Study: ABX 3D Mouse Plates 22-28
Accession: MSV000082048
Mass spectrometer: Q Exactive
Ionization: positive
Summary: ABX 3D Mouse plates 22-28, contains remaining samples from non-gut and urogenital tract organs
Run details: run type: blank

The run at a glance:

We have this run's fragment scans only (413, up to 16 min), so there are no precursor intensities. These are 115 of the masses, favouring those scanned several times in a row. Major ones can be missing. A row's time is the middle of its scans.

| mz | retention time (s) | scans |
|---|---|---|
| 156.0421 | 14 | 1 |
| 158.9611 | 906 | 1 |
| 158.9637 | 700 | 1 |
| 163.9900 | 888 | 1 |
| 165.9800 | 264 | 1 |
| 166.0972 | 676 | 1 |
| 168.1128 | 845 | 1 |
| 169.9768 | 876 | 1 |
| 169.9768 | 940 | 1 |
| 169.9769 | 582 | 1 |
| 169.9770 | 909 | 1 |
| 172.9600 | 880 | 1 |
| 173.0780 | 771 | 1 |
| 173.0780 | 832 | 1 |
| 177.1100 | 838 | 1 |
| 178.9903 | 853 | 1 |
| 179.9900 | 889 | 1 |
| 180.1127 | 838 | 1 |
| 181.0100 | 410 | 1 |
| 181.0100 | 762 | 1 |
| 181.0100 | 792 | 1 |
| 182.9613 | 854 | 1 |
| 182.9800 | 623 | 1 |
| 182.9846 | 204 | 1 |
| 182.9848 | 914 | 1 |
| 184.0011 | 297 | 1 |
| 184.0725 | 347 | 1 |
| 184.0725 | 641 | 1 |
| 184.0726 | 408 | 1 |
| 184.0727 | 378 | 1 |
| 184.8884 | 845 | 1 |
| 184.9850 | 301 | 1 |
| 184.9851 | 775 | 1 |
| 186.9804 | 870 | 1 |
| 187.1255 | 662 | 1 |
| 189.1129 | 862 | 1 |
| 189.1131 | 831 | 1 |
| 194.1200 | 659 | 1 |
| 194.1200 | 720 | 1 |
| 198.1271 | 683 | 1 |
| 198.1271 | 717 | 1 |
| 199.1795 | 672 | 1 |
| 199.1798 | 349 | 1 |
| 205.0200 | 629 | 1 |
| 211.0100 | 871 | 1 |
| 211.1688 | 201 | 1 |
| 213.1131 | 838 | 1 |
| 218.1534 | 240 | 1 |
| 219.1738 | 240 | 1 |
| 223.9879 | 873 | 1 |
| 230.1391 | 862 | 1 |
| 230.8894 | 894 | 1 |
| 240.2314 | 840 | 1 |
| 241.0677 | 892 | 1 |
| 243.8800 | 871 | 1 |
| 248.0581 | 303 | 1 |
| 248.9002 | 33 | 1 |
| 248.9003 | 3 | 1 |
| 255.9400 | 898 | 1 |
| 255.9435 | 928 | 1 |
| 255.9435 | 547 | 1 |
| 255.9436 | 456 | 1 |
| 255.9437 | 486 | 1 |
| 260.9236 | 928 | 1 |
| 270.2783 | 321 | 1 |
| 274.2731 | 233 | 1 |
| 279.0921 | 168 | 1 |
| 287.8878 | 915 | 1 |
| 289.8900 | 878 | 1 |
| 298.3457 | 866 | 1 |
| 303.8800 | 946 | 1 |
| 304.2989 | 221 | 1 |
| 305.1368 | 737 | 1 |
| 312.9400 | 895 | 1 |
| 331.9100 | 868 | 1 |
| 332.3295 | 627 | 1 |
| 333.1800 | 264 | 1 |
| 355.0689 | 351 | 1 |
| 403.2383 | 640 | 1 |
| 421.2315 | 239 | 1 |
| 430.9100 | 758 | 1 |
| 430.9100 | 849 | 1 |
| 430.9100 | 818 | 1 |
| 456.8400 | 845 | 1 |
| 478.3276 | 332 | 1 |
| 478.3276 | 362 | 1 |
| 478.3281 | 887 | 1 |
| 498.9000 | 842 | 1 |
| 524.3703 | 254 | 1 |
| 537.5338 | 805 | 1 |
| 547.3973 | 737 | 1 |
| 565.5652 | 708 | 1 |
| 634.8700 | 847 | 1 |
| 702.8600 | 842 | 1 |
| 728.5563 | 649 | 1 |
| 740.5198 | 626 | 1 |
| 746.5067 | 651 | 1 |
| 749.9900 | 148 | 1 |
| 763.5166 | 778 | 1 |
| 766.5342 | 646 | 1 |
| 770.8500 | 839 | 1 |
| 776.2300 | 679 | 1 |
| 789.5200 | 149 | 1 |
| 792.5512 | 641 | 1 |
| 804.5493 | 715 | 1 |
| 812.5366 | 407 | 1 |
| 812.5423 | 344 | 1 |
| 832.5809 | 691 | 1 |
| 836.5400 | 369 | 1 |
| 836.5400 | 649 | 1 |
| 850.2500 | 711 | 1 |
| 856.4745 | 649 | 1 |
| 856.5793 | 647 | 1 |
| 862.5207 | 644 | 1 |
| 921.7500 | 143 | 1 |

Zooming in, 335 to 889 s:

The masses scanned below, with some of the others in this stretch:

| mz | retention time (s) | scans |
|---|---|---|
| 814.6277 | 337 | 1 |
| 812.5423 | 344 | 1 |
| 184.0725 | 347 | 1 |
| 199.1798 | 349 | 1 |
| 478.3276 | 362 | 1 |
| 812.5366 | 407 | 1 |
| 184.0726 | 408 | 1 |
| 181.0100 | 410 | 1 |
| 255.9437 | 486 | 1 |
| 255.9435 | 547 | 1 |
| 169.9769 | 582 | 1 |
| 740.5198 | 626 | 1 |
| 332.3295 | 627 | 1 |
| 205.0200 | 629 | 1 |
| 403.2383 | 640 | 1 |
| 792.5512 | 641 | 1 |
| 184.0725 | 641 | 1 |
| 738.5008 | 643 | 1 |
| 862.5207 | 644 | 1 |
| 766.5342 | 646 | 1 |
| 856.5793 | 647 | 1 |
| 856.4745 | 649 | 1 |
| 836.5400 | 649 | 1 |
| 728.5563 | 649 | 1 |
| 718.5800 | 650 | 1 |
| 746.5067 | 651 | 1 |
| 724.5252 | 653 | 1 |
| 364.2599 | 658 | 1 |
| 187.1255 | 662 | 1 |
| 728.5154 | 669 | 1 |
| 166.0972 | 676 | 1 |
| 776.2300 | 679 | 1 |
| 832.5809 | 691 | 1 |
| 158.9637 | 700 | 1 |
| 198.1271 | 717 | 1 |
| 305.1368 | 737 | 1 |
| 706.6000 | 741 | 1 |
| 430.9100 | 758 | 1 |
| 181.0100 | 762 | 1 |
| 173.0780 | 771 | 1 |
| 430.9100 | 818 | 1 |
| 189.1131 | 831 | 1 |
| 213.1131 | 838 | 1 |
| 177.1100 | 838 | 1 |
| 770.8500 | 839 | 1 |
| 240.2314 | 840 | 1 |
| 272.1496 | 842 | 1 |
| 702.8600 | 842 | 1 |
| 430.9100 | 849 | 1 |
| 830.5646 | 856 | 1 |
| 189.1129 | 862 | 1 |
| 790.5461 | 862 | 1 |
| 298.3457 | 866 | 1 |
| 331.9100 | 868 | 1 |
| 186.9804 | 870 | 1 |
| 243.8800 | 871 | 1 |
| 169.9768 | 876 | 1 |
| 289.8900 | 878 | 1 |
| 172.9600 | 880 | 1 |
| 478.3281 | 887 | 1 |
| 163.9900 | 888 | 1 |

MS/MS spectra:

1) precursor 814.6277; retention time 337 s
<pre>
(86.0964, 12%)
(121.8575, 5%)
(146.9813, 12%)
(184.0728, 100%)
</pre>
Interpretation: Ion C46H89NO8P+, likely [M+H]+ of C46H88NO8P; structure open. Likely class: Glycerophospholipids.
Peak formulas, by exact mass: 184.0728 = C5H15NO4P+ | 86.0964 = C5H12N+

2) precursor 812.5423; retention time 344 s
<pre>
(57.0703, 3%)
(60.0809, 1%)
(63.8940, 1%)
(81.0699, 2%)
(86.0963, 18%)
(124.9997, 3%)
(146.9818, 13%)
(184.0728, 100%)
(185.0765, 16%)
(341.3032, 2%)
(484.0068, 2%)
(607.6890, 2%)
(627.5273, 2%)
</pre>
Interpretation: Composition C44H79NO10P+; not identified further. Likely class: Glycerophospholipids.
Peak formulas, by exact mass: 184.0728 = C5H15NO4P+ | 86.0963 = C5H12N+

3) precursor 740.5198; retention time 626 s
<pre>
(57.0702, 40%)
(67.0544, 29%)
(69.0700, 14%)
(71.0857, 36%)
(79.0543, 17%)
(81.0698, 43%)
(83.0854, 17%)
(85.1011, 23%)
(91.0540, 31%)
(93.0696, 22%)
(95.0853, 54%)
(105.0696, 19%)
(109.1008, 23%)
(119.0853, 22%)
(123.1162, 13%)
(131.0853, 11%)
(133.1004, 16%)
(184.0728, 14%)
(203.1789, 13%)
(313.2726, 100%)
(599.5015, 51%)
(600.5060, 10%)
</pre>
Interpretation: Composition C41H75NO8P+; not identified further. Likely class: Glycerophospholipids.
Peak formulas, by exact mass: 599.5015 = C39H67O4+ | 313.2726 = C19H37O3+ | 203.1789 = C15H23+ | 184.0728 = C5H15NO4P+ | 133.1004 = C10H13+ | 131.0853 = C10H11+ | 123.1162 = C9H15+ | 119.0853 = C9H11+ | 109.1008 = C8H13+ | 105.0696 = C8H9+ | 95.0853 = C7H11+ | 93.0696 = C7H9+ | 91.0540 = C7H7+ | 85.1011 = C6H13+ | 83.0854 = C6H11+ | 81.0698 = C6H9+ | 79.0543 = C6H7+ | 71.0857 = C5H11+ | 69.0700 = C5H9+ | 67.0544 = C5H7+ | 57.0702 = C4H9+

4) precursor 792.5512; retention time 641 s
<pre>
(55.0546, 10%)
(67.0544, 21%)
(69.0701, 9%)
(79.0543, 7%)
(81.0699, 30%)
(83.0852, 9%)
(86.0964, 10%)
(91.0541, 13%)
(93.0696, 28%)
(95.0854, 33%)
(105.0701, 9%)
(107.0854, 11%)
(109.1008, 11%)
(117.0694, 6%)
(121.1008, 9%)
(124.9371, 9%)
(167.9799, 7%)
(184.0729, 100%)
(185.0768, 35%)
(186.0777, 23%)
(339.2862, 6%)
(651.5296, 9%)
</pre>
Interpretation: Best ion formula, uncertain: C45H79NO8P+. Likely class: Glycerophospholipids.
Peak formulas, by exact mass: 184.0729 = C5H15NO4P+ | 121.1008 = C9H13+ | 117.0694 = C9H9+ | 109.1008 = C8H13+ | 107.0854 = C8H11+ | 105.0701 = C8H9+ | 95.0854 = C7H11+ | 93.0696 = C7H9+ | 91.0541 = C7H7+ | 86.0964 = C5H12N+ | 83.0852 = C6H11+ | 81.0699 = C6H9+ | 79.0543 = C6H7+ | 69.0701 = C5H9+ | 67.0544 = C5H7+ | 55.0546 = C4H7+

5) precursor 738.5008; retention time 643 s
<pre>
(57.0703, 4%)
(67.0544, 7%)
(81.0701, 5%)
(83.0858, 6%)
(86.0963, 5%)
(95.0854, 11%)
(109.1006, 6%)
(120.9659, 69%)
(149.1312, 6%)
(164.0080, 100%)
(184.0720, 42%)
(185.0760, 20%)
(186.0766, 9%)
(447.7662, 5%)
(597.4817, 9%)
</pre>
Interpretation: Best ion formula, uncertain: C39H74NNaO8P+. Likely class: Glycerophospholipids.
Peak formulas, by exact mass: 597.4817 = C37H66NaO4+ | 164.0080 = C2H8NNaO4P+ | 109.1006 = C8H13+ | 95.0854 = C7H11+ | 86.0963 = C5H12N+ | 83.0858 = C6H11+ | 81.0701 = C6H9+ | 67.0544 = C5H7+ | 57.0703 = C4H9+

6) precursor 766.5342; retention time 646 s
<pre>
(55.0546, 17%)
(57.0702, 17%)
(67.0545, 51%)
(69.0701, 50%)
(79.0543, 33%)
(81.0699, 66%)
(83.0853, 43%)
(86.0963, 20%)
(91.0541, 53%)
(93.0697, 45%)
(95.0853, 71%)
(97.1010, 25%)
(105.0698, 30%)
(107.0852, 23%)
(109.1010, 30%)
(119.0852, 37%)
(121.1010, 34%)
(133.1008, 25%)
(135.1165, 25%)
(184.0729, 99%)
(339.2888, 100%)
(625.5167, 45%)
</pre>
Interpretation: Composition C43H77NO8P+; not identified further. Likely class: Glycerophospholipids.
Peak formulas, by exact mass: 625.5167 = C41H69O4+ | 339.2888 = C21H39O3+ | 184.0729 = C5H15NO4P+ | 135.1165 = C10H15+ | 133.1008 = C10H13+ | 121.1010 = C9H13+ | 119.0852 = C9H11+ | 109.1010 = C8H13+ | 107.0852 = C8H11+ | 105.0698 = C8H9+ | 97.1010 = C7H13+ | 95.0853 = C7H11+ | 93.0697 = C7H9+ | 91.0541 = C7H7+ | 86.0963 = C5H12N+ | 83.0853 = C6H11+ | 81.0699 = C6H9+ | 79.0543 = C6H7+ | 69.0701 = C5H9+ | 67.0545 = C5H7+ | 57.0702 = C4H9+ | 55.0546 = C4H7+

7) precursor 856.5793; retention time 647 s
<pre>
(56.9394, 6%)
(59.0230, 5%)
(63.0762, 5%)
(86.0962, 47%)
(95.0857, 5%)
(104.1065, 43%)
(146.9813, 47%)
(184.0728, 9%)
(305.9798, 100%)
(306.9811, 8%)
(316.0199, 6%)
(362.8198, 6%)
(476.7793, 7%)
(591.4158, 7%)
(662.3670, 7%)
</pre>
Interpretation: Best ion formula, uncertain: C48H84NNaO8P+. Another ion of the same compound would help confirm this.
Peak formulas, by exact mass: 146.9813 = C2H5NaO4P+ | 104.1065 = C5H14NO+ | 95.0857 = C7H11+ | 86.0962 = C5H12N+

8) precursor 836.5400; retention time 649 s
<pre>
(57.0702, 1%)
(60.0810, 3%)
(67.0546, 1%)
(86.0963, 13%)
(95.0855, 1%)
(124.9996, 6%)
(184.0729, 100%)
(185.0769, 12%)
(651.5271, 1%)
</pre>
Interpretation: Best ion formula, uncertain: C46H79NO10P+. This scan alone may not settle the call.
Peak formulas, by exact mass: 184.0729 = C5H15NO4P+ | 124.9996 = C2H6O4P+ | 86.0963 = C5H12N+

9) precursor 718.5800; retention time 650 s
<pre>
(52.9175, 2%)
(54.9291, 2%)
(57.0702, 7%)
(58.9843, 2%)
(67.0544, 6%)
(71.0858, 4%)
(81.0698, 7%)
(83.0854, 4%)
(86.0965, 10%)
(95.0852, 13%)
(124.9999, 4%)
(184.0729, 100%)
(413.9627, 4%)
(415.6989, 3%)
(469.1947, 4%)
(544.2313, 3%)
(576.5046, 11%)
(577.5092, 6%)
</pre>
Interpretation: Fragments with one fitting formula: 95.0852 C7H11+, 86.0965 C5H12N+, 81.0698 C6H9+, 67.0544 C5H7+, 57.0702 C4H9+. No formula scored well. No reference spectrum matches.

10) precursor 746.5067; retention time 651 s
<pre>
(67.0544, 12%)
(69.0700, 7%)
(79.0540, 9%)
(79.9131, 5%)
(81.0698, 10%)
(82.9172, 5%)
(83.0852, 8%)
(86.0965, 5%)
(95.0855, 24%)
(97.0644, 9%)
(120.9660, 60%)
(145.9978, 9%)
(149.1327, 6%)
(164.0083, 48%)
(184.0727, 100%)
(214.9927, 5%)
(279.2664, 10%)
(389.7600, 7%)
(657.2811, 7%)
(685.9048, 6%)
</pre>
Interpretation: Composition C41H74NNaO7P+; not identified further. Likely class: Glycerophospholipids. Another ion of the same compound would help confirm this.
Peak formulas, by exact mass: 279.2664 = C17H36NaO+ | 164.0083 = C2H8NNaO4P+ | 149.1327 = C11H17+ | 145.9978 = C2H6NNaO3P+ | 97.0644 = C6H9O+ | 95.0855 = C7H11+ | 86.0965 = C5H12N+ | 83.0852 = C6H11+ | 81.0698 = C6H9+ | 79.0540 = C6H7+ | 69.0700 = C5H9+ | 67.0544 = C5H7+

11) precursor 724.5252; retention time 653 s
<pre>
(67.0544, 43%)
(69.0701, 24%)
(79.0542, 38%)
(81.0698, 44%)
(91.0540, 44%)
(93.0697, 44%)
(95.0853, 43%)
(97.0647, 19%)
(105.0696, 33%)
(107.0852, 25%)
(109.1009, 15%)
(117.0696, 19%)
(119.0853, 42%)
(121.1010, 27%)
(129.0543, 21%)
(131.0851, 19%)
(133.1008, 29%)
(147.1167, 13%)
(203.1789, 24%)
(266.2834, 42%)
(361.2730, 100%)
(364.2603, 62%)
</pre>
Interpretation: Composition C41H75NO7P+; not identified further. Likely class: Glycerophospholipids.
Peak formulas, by exact mass: 364.2603 = C18H39NO4P+ | 361.2730 = C23H37O3+ | 266.2834 = C18H36N+ | 203.1789 = C15H23+ | 147.1167 = C11H15+ | 133.1008 = C10H13+ | 131.0851 = C10H11+ | 129.0543 = C6H9O3+ | 121.1010 = C9H13+ | 119.0853 = C9H11+ | 117.0696 = C9H9+ | 109.1009 = C8H13+ | 107.0852 = C8H11+ | 105.0696 = C8H9+ | 97.0647 = C6H9O+ | 95.0853 = C7H11+ | 93.0697 = C7H9+ | 91.0540 = C7H7+ | 81.0698 = C6H9+ | 79.0542 = C6H7+ | 69.0701 = C5H9+ | 67.0544 = C5H7+

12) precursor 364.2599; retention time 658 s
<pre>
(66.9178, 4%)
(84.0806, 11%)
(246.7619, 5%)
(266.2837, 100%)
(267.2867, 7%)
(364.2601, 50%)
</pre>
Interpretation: Probably SPBP 18:0;O2, C18H40NO5P, as [M+H-H2O]+.
Peak formulas, by exact mass: 364.2601 = precursor | 266.2837 = C18H36N+ (H3PO4 lost) | 84.0806 = C5H10N+

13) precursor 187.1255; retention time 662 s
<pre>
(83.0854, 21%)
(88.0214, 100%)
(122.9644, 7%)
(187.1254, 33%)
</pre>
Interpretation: Ion C9H19N2S+, likely [M+H]+ of C9H18N2S; structure open.
Candidates for C9H18N2S [M+H]+, with the chance of each: 3-cyclohexyl-1,1-dimethylthiourea, CN(C)C(=S)NC1CCCCC1 (0.55) | not listed (0.45)
Peak formulas, by exact mass: 187.1254 = precursor | 88.0214 = C3H6NS+ (C6H13N lost) | 83.0854 = C6H11+

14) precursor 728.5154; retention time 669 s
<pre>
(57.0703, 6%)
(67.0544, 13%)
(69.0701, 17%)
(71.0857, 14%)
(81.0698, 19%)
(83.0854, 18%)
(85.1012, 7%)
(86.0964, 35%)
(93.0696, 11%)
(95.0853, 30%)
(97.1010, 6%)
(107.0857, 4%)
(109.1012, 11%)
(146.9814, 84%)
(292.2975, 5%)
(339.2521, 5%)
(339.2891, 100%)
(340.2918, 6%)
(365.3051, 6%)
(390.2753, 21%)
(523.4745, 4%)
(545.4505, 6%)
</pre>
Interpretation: Ion C38H76NNaO8P+, likely [M+Na]+ of C38H76NO8P; structure open. Likely class: Glycerophospholipids.
Peak formulas, by exact mass: 545.4505 = C33H62NaO4+ | 365.3051 = C23H41O3+ | 339.2891 = C21H39O3+ | 339.2521 = C20H35O4+ | 292.2975 = C18H39NNa+ | 146.9814 = C2H5NaO4P+ | 109.1012 = C8H13+ | 107.0857 = C8H11+ | 97.1010 = C7H13+ | 95.0853 = C7H11+ | 93.0696 = C7H9+ | 86.0964 = C5H12N+ | 85.1012 = C6H13+ | 83.0854 = C6H11+ | 81.0698 = C6H9+ | 71.0857 = C5H11+ | 69.0701 = C5H9+ | 67.0544 = C5H7+ | 57.0703 = C4H9+

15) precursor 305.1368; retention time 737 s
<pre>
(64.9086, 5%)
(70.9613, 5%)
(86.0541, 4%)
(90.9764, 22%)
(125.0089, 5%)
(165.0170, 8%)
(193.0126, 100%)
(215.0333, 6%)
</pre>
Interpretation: Best ion formula, uncertain: C17H21O5+.
Candidates for C17H20O5 [M+H]+, with the chance of each: octyl 1,3-dioxo-2-benzofuran-5-carboxylate, CCCCCCCCOC(=O)c1ccc2c(c1)C(=O)OC2=O (0.14) | not listed (0.86)
Peak formulas, by exact mass: 193.0126 = C9H5O5+ | 165.0170 = C8H5O4+

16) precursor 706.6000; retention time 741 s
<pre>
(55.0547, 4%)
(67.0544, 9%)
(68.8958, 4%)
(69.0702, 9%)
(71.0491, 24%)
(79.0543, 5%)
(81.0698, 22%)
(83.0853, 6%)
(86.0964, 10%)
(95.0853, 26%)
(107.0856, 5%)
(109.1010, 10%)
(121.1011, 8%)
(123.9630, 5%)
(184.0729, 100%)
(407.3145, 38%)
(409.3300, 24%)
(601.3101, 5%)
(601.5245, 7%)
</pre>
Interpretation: Fragments with one fitting formula: 121.1011 C9H13+, 109.1010 C8H13+, 107.0856 C8H11+, 95.0853 C7H11+, 86.0964 C5H12N+, 83.0853 C6H11+, 81.0698 C6H9+, 79.0543 C6H7+, 71.0491 C4H7O+, 69.0702 C5H9+, 67.0544 C5H7+. No formula scored well. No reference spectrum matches.

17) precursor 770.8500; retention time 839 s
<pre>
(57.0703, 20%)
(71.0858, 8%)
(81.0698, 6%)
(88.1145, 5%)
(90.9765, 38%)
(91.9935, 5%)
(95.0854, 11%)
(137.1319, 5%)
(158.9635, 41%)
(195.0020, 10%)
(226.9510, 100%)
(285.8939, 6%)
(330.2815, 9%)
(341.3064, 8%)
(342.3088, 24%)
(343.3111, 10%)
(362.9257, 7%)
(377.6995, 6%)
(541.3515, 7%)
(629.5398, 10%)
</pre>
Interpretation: Fragments with one fitting formula: 137.1319 C10H17+, 95.0854 C7H11+, 81.0698 C6H9+, 71.0858 C5H11+, 57.0703 C4H9+. No formula scored well. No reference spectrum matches.

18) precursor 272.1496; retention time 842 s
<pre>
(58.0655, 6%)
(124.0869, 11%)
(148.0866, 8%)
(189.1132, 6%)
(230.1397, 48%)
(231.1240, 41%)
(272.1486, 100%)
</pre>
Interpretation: Ion C14H18N5O+; neutral C14H17N5O, RDBE 9; structure open.
Peak formulas, by exact mass: 272.1486 = precursor | 231.1240 = C12H15N4O+ (C2H3N lost) | 230.1397 = C12H16N5+ (C2H2O lost) | 189.1132 = C10H13N4+ (C4H5NO lost) | 148.0866 = C8H10N3+ | 124.0869 = C6H10N3+ | 58.0655 = C3H8N+

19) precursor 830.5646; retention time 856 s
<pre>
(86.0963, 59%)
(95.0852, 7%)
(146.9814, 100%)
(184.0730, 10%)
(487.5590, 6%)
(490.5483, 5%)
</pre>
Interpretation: Ion C46H82NNaO8P+, likely [M+Na]+ of C46H82NO8P; structure open. Likely class: Glycerophospholipids.
Peak formulas, by exact mass: 146.9814 = C2H5NaO4P+ | 95.0852 = C7H11+ | 86.0963 = C5H12N+

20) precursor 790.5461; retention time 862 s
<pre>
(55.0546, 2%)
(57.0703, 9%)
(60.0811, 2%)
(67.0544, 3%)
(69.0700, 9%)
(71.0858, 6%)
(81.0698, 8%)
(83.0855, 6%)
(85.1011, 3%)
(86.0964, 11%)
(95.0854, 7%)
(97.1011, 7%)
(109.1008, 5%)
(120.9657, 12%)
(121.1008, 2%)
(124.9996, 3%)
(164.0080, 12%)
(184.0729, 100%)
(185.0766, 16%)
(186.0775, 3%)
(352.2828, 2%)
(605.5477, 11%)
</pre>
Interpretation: Fragments with one fitting formula: 109.1008 C8H13+, 97.1011 C7H13+, 95.0854 C7H11+, 86.0964 C5H12N+, 83.0855 C6H11+, 81.0698 C6H9+, 71.0858 C5H11+, 69.0700 C5H9+, 57.0703 C4H9+. No formula scored well. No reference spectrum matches.

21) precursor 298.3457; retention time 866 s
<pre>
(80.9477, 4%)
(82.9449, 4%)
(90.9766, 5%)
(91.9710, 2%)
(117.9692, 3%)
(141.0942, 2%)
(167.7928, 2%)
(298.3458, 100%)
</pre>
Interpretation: Best ion formula, uncertain: C20H44N+.

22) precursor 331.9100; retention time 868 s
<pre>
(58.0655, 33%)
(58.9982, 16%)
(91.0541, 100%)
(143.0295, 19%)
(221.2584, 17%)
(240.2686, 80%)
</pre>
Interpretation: Fragments with one fitting formula: 91.0541 C7H7+, 58.0655 C3H8N+. No formula scored well. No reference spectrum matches.

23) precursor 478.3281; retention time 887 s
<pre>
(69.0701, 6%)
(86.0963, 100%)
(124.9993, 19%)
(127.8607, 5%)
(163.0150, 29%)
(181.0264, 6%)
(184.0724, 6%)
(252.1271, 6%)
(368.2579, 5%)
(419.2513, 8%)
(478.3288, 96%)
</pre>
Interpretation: Lipid LPC 16:0 (C24H50NO7P, [M+H-H2O]+); chains and positions are not fixed.
Peak formulas, by exact mass: 478.3288 = precursor | 184.0724 = C5H15NO4P+ | 181.0264 = C5H10O5P+ | 163.0150 = C5H8O4P+ | 124.9993 = C2H6O4P+ | 86.0963 = C5H12N+ | 69.0701 = C5H9+

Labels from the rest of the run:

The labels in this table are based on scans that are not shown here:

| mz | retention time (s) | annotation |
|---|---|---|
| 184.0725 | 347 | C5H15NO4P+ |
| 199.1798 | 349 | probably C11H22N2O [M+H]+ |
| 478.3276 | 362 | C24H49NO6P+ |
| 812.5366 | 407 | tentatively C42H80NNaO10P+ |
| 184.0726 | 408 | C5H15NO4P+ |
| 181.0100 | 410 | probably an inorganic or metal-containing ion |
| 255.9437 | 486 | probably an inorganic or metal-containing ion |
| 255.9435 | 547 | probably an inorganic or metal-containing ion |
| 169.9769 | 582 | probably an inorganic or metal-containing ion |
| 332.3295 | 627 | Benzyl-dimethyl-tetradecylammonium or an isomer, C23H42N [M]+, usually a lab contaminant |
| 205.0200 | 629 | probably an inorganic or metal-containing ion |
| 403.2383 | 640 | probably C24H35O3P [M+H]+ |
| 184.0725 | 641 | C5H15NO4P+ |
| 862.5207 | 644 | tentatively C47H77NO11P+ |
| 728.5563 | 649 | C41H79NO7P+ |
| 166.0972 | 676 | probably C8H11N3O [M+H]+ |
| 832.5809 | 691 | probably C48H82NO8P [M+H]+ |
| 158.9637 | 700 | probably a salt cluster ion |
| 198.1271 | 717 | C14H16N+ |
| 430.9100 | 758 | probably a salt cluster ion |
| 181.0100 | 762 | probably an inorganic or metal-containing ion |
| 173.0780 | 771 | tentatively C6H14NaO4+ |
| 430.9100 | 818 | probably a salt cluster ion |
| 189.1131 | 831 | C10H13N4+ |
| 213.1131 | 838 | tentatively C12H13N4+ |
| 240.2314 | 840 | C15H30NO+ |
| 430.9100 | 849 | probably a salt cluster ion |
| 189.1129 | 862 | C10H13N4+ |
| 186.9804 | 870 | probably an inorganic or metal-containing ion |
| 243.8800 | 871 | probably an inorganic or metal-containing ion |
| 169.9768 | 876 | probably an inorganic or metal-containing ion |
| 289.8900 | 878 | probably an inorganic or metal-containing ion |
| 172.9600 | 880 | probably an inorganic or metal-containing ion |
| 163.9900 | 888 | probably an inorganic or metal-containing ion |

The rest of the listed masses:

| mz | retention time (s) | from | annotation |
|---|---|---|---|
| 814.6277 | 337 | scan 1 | probably C46H88NO8P [M+H]+ |
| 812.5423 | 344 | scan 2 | C44H79NO10P+ |
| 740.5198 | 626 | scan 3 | C41H75NO8P+ |
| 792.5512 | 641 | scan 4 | tentatively C45H79NO8P+ |
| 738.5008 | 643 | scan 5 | tentatively C39H74NNaO8P+ |
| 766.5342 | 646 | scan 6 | C43H77NO8P+ |
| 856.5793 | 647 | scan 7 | tentatively C48H84NNaO8P+ |
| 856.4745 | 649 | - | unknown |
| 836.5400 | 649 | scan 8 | tentatively C46H79NO10P+ |
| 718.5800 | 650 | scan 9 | unknown |
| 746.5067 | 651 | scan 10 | probably C41H74NNaO7P+ |
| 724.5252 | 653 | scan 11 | C41H75NO7P+ |
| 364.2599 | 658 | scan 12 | likely SPBP 18:0;O2, C18H40NO5P [M+H-H2O]+ |
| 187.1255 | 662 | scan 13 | probably C9H18N2S [M+H]+ |
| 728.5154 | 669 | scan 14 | probably C38H76NO8P [M+Na]+ |
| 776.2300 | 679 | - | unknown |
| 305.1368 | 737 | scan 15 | tentatively C17H21O5+ |
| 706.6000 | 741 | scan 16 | unknown |
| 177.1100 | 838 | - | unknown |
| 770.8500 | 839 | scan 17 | unknown |
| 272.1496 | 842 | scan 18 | C14H18N5O+ |
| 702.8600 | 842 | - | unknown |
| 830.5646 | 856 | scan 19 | probably C46H82NO8P [M+Na]+ |
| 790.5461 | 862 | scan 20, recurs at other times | unknown (perhaps background, or a peak's tail) |
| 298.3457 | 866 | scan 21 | tentatively C20H44N+ |
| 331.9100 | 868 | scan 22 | unknown |
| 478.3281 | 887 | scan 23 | LPC 16:0, C24H50NO7P [M+H-H2O]+ |